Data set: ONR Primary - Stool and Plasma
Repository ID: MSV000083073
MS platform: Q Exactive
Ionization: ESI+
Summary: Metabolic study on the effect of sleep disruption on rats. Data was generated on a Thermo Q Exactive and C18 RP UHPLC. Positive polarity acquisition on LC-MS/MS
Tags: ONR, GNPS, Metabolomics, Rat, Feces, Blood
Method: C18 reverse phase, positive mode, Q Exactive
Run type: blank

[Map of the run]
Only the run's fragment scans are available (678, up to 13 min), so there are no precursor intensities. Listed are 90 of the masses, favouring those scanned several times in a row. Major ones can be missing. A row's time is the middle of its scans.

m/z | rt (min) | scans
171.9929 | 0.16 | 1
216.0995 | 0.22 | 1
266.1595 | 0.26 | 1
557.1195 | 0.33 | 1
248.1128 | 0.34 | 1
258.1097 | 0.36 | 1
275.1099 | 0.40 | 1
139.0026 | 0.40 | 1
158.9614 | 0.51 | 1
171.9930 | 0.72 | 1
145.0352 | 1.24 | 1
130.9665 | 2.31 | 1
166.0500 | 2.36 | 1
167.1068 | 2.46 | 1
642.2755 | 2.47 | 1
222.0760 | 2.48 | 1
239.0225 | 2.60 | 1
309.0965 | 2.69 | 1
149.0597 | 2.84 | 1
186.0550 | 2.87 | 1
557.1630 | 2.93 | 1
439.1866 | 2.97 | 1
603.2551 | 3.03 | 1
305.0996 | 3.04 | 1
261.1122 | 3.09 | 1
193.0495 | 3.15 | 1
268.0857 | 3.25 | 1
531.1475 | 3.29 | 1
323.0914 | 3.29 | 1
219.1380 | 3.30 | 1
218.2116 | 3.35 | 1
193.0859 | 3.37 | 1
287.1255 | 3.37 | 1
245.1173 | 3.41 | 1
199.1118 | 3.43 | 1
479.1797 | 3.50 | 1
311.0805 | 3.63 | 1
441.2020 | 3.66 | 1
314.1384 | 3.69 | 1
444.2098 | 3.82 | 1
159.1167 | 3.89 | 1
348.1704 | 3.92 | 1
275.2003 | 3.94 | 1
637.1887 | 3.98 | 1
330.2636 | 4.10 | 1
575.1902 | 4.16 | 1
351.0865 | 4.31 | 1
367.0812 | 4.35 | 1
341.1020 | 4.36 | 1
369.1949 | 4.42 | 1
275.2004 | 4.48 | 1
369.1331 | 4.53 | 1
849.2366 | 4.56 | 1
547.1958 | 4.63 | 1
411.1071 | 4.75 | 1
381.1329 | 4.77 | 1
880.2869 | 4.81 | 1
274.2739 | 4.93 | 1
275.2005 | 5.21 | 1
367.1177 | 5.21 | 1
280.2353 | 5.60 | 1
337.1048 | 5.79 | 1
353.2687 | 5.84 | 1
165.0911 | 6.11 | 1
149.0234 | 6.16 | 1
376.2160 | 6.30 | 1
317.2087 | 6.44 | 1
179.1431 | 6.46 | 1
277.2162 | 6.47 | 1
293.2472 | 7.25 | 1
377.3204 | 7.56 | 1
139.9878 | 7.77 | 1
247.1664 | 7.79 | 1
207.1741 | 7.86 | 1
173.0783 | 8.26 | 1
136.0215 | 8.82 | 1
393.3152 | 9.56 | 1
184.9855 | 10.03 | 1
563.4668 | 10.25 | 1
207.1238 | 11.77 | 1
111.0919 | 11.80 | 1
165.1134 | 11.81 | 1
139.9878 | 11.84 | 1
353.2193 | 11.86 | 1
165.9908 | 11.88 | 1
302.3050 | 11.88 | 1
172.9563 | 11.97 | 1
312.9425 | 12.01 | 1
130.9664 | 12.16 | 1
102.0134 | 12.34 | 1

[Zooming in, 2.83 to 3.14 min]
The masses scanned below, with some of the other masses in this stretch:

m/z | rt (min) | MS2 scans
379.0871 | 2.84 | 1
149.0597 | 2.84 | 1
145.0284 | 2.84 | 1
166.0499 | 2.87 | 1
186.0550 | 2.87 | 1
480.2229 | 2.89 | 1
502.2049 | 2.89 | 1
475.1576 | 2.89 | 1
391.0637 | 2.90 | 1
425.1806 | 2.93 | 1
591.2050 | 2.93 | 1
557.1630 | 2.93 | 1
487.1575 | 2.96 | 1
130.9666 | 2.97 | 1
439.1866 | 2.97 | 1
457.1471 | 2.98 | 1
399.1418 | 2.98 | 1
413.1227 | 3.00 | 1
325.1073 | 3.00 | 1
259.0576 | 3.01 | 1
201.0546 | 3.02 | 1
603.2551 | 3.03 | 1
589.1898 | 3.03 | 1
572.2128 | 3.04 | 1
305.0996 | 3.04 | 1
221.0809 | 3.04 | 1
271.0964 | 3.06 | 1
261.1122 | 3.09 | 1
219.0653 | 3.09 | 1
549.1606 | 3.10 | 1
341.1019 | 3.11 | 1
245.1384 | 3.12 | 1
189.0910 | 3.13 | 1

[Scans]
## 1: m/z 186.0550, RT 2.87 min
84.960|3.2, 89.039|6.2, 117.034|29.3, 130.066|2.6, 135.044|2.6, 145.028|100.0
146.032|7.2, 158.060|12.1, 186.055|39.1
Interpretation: Composition C11H8NO2+; not identified further.
Fragment ions: 89.039: C7H5+; 117.034: C8H5O+; 145.028: C9H5O2+; 158.060: C10H8NO+; 186.055: C11H8NO2+ (precursor)

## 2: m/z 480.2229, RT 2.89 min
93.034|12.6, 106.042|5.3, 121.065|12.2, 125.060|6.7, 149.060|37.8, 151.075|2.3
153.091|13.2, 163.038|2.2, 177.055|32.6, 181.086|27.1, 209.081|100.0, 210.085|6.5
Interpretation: Ion C24H34NO9+, likely [M+NH4]+ of C24H30O9; structure open.
Fragment ions: 93.034: C6H5O+; 121.065: C8H9O+; 125.060: C7H9O2+; 149.060: C9H9O2+; 153.091: C9H13O2+; 177.055: C10H9O3+; 181.086: C10H13O3+; 209.081: C11H13O4+

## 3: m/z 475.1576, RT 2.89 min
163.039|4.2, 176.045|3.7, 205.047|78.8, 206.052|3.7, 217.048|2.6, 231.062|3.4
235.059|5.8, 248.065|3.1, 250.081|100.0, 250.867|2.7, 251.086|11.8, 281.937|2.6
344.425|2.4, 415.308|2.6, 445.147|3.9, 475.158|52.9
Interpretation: Ion C22H28NaO10+, likely [M+Na]+ of C22H28O10; structure open.
Fragment ions: 163.039: C9H7O3+; 205.047: C9H10NaO4+; 235.059: C10H12NaO5+; 250.081: C11H15NaO5+•; 475.158: C22H28NaO10+ (precursor)

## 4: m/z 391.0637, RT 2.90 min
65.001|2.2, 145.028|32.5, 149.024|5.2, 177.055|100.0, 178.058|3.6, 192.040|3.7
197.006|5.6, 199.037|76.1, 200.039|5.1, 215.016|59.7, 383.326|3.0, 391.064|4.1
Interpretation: Ion C16H16NaO10+, likely [M+Na]+ of C16H16O10; structure open.
Fragment ions: 145.028: C9H5O2+; 149.024: C8H5O3+; 177.055: C10H9O3+; 197.006: C6H6NaO6+; 199.037: C10H8NaO3+; 215.016: C6H8NaO7+; 391.064: C16H16NaO10+ (precursor)
Structure candidates for C16H16O10 [M+Na]+, most likely first: COc1cc(C=CC(=O)OC(=O)CC(O)(CC(=O)O)C(=O)O)ccc1O, p=21%; COc1cc(C=CC(=O)OC(C(=O)O)C(CC(=O)O)C(=O)O)ccc1O (in silico), p=9%; other, p=70%

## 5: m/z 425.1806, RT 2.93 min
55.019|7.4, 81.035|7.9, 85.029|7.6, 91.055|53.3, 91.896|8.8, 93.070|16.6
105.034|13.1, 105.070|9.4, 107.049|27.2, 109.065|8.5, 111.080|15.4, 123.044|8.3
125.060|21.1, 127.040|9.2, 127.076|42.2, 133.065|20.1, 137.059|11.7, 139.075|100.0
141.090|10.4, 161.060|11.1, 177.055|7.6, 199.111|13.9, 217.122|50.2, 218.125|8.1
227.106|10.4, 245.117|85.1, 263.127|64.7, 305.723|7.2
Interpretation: Ion C21H29O9+, likely [M+H]+ of C21H28O9; structure open.
Fragment ions: 55.019: C3H3O+; 81.035: C5H5O+; 85.029: C4H5O2+; 91.055: C7H7+; 93.070: C7H9+; 105.034: C7H5O+; 105.070: C8H9+; 107.049: C7H7O+; 109.065: C7H9O+; 111.080: C7H11O+; 123.044: C7H7O2+; 125.060: C7H9O2+; 127.040: C6H7O3+; 127.076: C7H11O2+; 133.065: C9H9O+; 137.059: C8H9O2+; 139.075: C8H11O2+; 161.060: C10H9O2+; 177.055: C10H9O3+; 199.111: C14H15O+; 217.122: C14H17O2+; 227.106: C15H15O2+; 245.117: C15H17O3+; 263.127: C15H19O4+

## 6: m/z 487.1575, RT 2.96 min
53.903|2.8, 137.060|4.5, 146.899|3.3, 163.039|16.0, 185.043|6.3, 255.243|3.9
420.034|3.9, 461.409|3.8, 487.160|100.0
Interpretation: Best ion formula, uncertain: C23H28NaO10+.
Fragment ions: 137.060: C8H9O2+; 163.039: C9H7O3+; 185.043: C6H10NaO5+; 487.160: C23H28NaO10+ (precursor)

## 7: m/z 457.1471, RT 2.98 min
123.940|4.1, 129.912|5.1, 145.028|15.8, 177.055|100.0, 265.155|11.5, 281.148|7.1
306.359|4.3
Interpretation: [M+Na]+ of C22H26O9; a weak lead is Ciwujiatone, COc1cc(C(=O)C2COC(c3cc(OC)c(O)c(OC)c3)C2CO)cc(OC)c1O or something close to it. Likely class: Furanoid lignans. Another ion of the same compound would help confirm this.
Fragment ions: 145.028: C9H5O2+; 177.055: C10H9O3+

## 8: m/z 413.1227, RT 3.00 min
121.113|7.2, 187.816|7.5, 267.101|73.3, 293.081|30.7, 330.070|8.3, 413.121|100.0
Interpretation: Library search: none. Tentative formulas, best first: C22H21O8+ 0.67. Top candidate: [M+H]+ of C22H20O8. Under C22H21O8+: fragments: 293.081 C18H13O4+, 267.101 C17H15O3+.

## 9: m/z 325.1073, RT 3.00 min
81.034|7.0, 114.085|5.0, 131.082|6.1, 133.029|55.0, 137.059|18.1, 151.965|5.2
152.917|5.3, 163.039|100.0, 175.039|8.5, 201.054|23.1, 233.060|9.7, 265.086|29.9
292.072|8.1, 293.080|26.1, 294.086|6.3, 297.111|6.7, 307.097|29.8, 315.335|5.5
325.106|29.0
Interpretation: Composition C19H17O5+; not identified further.
Fragment ions: 81.034: C5H5O+; 133.029: C8H5O2+; 137.059: C8H9O2+; 163.039: C9H7O3+; 175.039: C10H7O3+; 201.054: C12H9O3+; 233.060: C16H9O2+; 265.086: C17H13O3+; 307.097: C19H15O4+; 325.106: C19H17O5+ (precursor)

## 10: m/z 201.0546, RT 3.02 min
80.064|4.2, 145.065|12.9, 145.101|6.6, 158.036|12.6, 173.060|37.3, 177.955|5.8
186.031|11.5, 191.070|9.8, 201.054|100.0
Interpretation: Composition C12H9O3+; not identified further.
Fragment ions: 145.065: C10H9O+; 158.036: C10H6O2+•; 173.060: C11H9O2+; 186.031: C11H6O3+•; 201.054: C12H9O3+ (precursor)

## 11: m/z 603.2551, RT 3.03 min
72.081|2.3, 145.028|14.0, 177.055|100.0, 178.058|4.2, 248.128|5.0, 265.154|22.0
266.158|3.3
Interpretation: Composition C30H39N2O11+; not identified further.
Fragment ions: 145.028: C9H5O2+; 177.055: C10H9O3+; 248.128: C14H18NO3+; 265.154: C14H21N2O3+

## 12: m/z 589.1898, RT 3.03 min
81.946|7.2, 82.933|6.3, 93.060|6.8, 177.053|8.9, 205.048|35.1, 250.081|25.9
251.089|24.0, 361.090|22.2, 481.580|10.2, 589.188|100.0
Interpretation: Ion C27H34NaO13+, likely [M+Na]+ of C27H34O13; structure open.
Fragment ions: 177.053: C8H10NaO3+; 205.048: C9H10NaO4+; 250.081: C11H15NaO5+•; 251.089: C11H16NaO5+; 361.090: C16H18NaO8+; 589.188: C27H34NaO13+ (precursor)
Structure candidates for C27H34O13 [M+Na]+, most likely first: COc1cc(C=CC(=O)OCC2OC(Oc3c(OC)cc(CC(O)CO)cc3OC)C(O)C(O)C2O)ccc1O (in silico), p=14%; other, p=86%

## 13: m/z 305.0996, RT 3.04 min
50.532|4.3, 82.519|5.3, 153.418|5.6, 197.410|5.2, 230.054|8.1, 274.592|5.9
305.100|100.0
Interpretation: Best ion formula, uncertain: C14H18NaO6+. Another ion of the same compound would help confirm this.

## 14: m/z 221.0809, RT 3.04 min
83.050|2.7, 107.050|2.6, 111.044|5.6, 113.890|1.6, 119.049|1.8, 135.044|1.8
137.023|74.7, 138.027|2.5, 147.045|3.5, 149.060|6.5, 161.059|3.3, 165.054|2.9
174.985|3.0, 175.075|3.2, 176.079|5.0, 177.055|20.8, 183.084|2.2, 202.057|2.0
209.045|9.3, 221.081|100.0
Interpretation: Ion C12H13O4+, likely [M+H]+ of C12H12O4; structure open.
Fragment ions: 111.044: C6H7O2+; 137.023: C7H5O3+; 147.045: C9H7O2+; 149.060: C9H9O2+; 175.075: C11H11O2+; 177.055: C10H9O3+; 221.081: C12H13O4+ (precursor)

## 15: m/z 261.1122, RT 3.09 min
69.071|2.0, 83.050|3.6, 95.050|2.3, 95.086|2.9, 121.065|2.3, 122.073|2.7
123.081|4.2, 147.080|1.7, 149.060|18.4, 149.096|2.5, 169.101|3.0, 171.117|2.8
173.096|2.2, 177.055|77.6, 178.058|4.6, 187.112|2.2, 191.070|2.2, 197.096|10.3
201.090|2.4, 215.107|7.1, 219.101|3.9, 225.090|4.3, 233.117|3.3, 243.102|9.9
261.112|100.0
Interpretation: Composition C15H17O4+; not identified further.
Fragment ions: 83.050: C5H7O+; 123.081: C8H11O+; 149.060: C9H9O2+; 177.055: C10H9O3+; 197.096: C14H13O+; 215.107: C14H15O2+; 219.101: C13H15O3+; 225.090: C15H13O2+; 233.117: C14H17O3+; 243.102: C15H15O3+; 261.112: C15H17O4+ (precursor)

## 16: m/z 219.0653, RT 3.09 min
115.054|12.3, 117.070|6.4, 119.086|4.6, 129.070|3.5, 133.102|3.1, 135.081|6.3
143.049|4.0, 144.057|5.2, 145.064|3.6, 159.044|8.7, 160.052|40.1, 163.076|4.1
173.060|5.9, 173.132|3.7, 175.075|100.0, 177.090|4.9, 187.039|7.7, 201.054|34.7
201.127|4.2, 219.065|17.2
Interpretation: Ion C12H11O4+, likely [M+H]+ of C12H10O4; structure open.
Fragment ions: 115.054: C9H7+; 117.070: C9H9+; 119.086: C9H11+; 135.081: C9H11O+; 159.044: C10H7O2+; 160.052: C10H8O2+•; 163.076: C10H11O2+; 173.060: C11H9O2+; 175.075: C11H11O2+; 187.039: C11H7O3+; 201.054: C12H9O3+; 219.065: C12H11O4+ (precursor)
Structure candidates for C12H10O4 [M+H]+, most likely first: COc1cc(C(=O)O)cc2cccc(O)c12, p=9%; 6-hydroxy-4-methoxynaphthalene-2-carboxylic acid, COc1cc(C(=O)O)cc2ccc(O)cc12, p=3%; other, p=88%

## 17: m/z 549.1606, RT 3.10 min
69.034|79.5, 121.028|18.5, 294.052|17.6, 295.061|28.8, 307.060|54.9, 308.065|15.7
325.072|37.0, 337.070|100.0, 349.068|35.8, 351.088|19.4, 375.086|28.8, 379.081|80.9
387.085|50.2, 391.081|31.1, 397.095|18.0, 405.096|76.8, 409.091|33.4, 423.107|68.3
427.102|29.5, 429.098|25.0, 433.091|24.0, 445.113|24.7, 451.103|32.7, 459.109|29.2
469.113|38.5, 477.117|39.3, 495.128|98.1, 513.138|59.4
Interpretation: Ion C26H29O13+, likely [M+H]+ of C26H28O13; structure open.

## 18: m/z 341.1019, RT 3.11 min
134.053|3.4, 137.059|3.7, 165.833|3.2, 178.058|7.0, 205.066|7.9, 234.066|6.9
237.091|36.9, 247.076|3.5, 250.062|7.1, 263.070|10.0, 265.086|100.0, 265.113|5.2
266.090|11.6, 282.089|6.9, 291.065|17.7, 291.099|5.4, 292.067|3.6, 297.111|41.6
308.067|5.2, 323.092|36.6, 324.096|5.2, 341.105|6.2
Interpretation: Ion C19H17O6+, likely [M+H]+ of C19H16O6; structure open.
Fragment ions: 205.066: C15H9O+; 237.091: C16H13O2+; 263.070: C17H11O3+; 265.086: C17H13O3+; 291.065: C18H11O4+; 323.092: C19H15O5+; 341.105: C19H17O6+ (precursor)

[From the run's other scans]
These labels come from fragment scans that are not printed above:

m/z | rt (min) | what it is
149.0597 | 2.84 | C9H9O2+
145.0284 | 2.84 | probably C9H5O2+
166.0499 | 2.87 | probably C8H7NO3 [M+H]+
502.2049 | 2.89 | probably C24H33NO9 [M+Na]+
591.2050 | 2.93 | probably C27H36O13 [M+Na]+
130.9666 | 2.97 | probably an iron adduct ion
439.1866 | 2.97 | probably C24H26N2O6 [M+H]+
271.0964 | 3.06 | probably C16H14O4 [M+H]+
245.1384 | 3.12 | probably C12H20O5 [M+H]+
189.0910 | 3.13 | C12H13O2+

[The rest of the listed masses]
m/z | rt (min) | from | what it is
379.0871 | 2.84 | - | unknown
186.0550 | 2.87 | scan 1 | C11H8NO2+
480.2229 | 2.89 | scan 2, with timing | probably [M+H]+ of the molecule that gives 502.2049 (C24H33NO9)
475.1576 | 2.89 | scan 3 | probably C22H28O10 [M+Na]+
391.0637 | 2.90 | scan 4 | probably C16H16O10 [M+Na]+
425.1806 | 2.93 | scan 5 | probably C21H28O9 [M+H]+
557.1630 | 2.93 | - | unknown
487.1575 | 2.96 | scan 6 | tentatively C23H28NaO10+
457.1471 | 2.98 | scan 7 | tentatively Ciwujiatone or an isomer, C22H26O9 [M+Na]+
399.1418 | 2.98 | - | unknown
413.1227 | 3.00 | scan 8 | unknown
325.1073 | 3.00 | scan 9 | C19H17O5+
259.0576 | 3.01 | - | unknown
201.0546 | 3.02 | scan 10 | C12H9O3+
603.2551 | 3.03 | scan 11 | C30H39N2O11+
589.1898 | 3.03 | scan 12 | probably C27H34O13 [M+Na]+
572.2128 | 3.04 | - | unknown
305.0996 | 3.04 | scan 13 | tentatively C14H18NaO6+
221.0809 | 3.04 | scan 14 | probably C12H12O4 [M+H]+
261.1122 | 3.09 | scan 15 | C15H17O4+
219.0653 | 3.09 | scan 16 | probably C12H10O4 [M+H]+
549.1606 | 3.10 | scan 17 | probably C26H28O13 [M+H]+
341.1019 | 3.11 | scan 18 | probably C19H16O6 [M+H]+

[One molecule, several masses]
- At 2.89 min, 2 masses probably come from one molecule, C24H33NO9: 502.2049 [M+Na]+ and 480.2229 [M+H]+.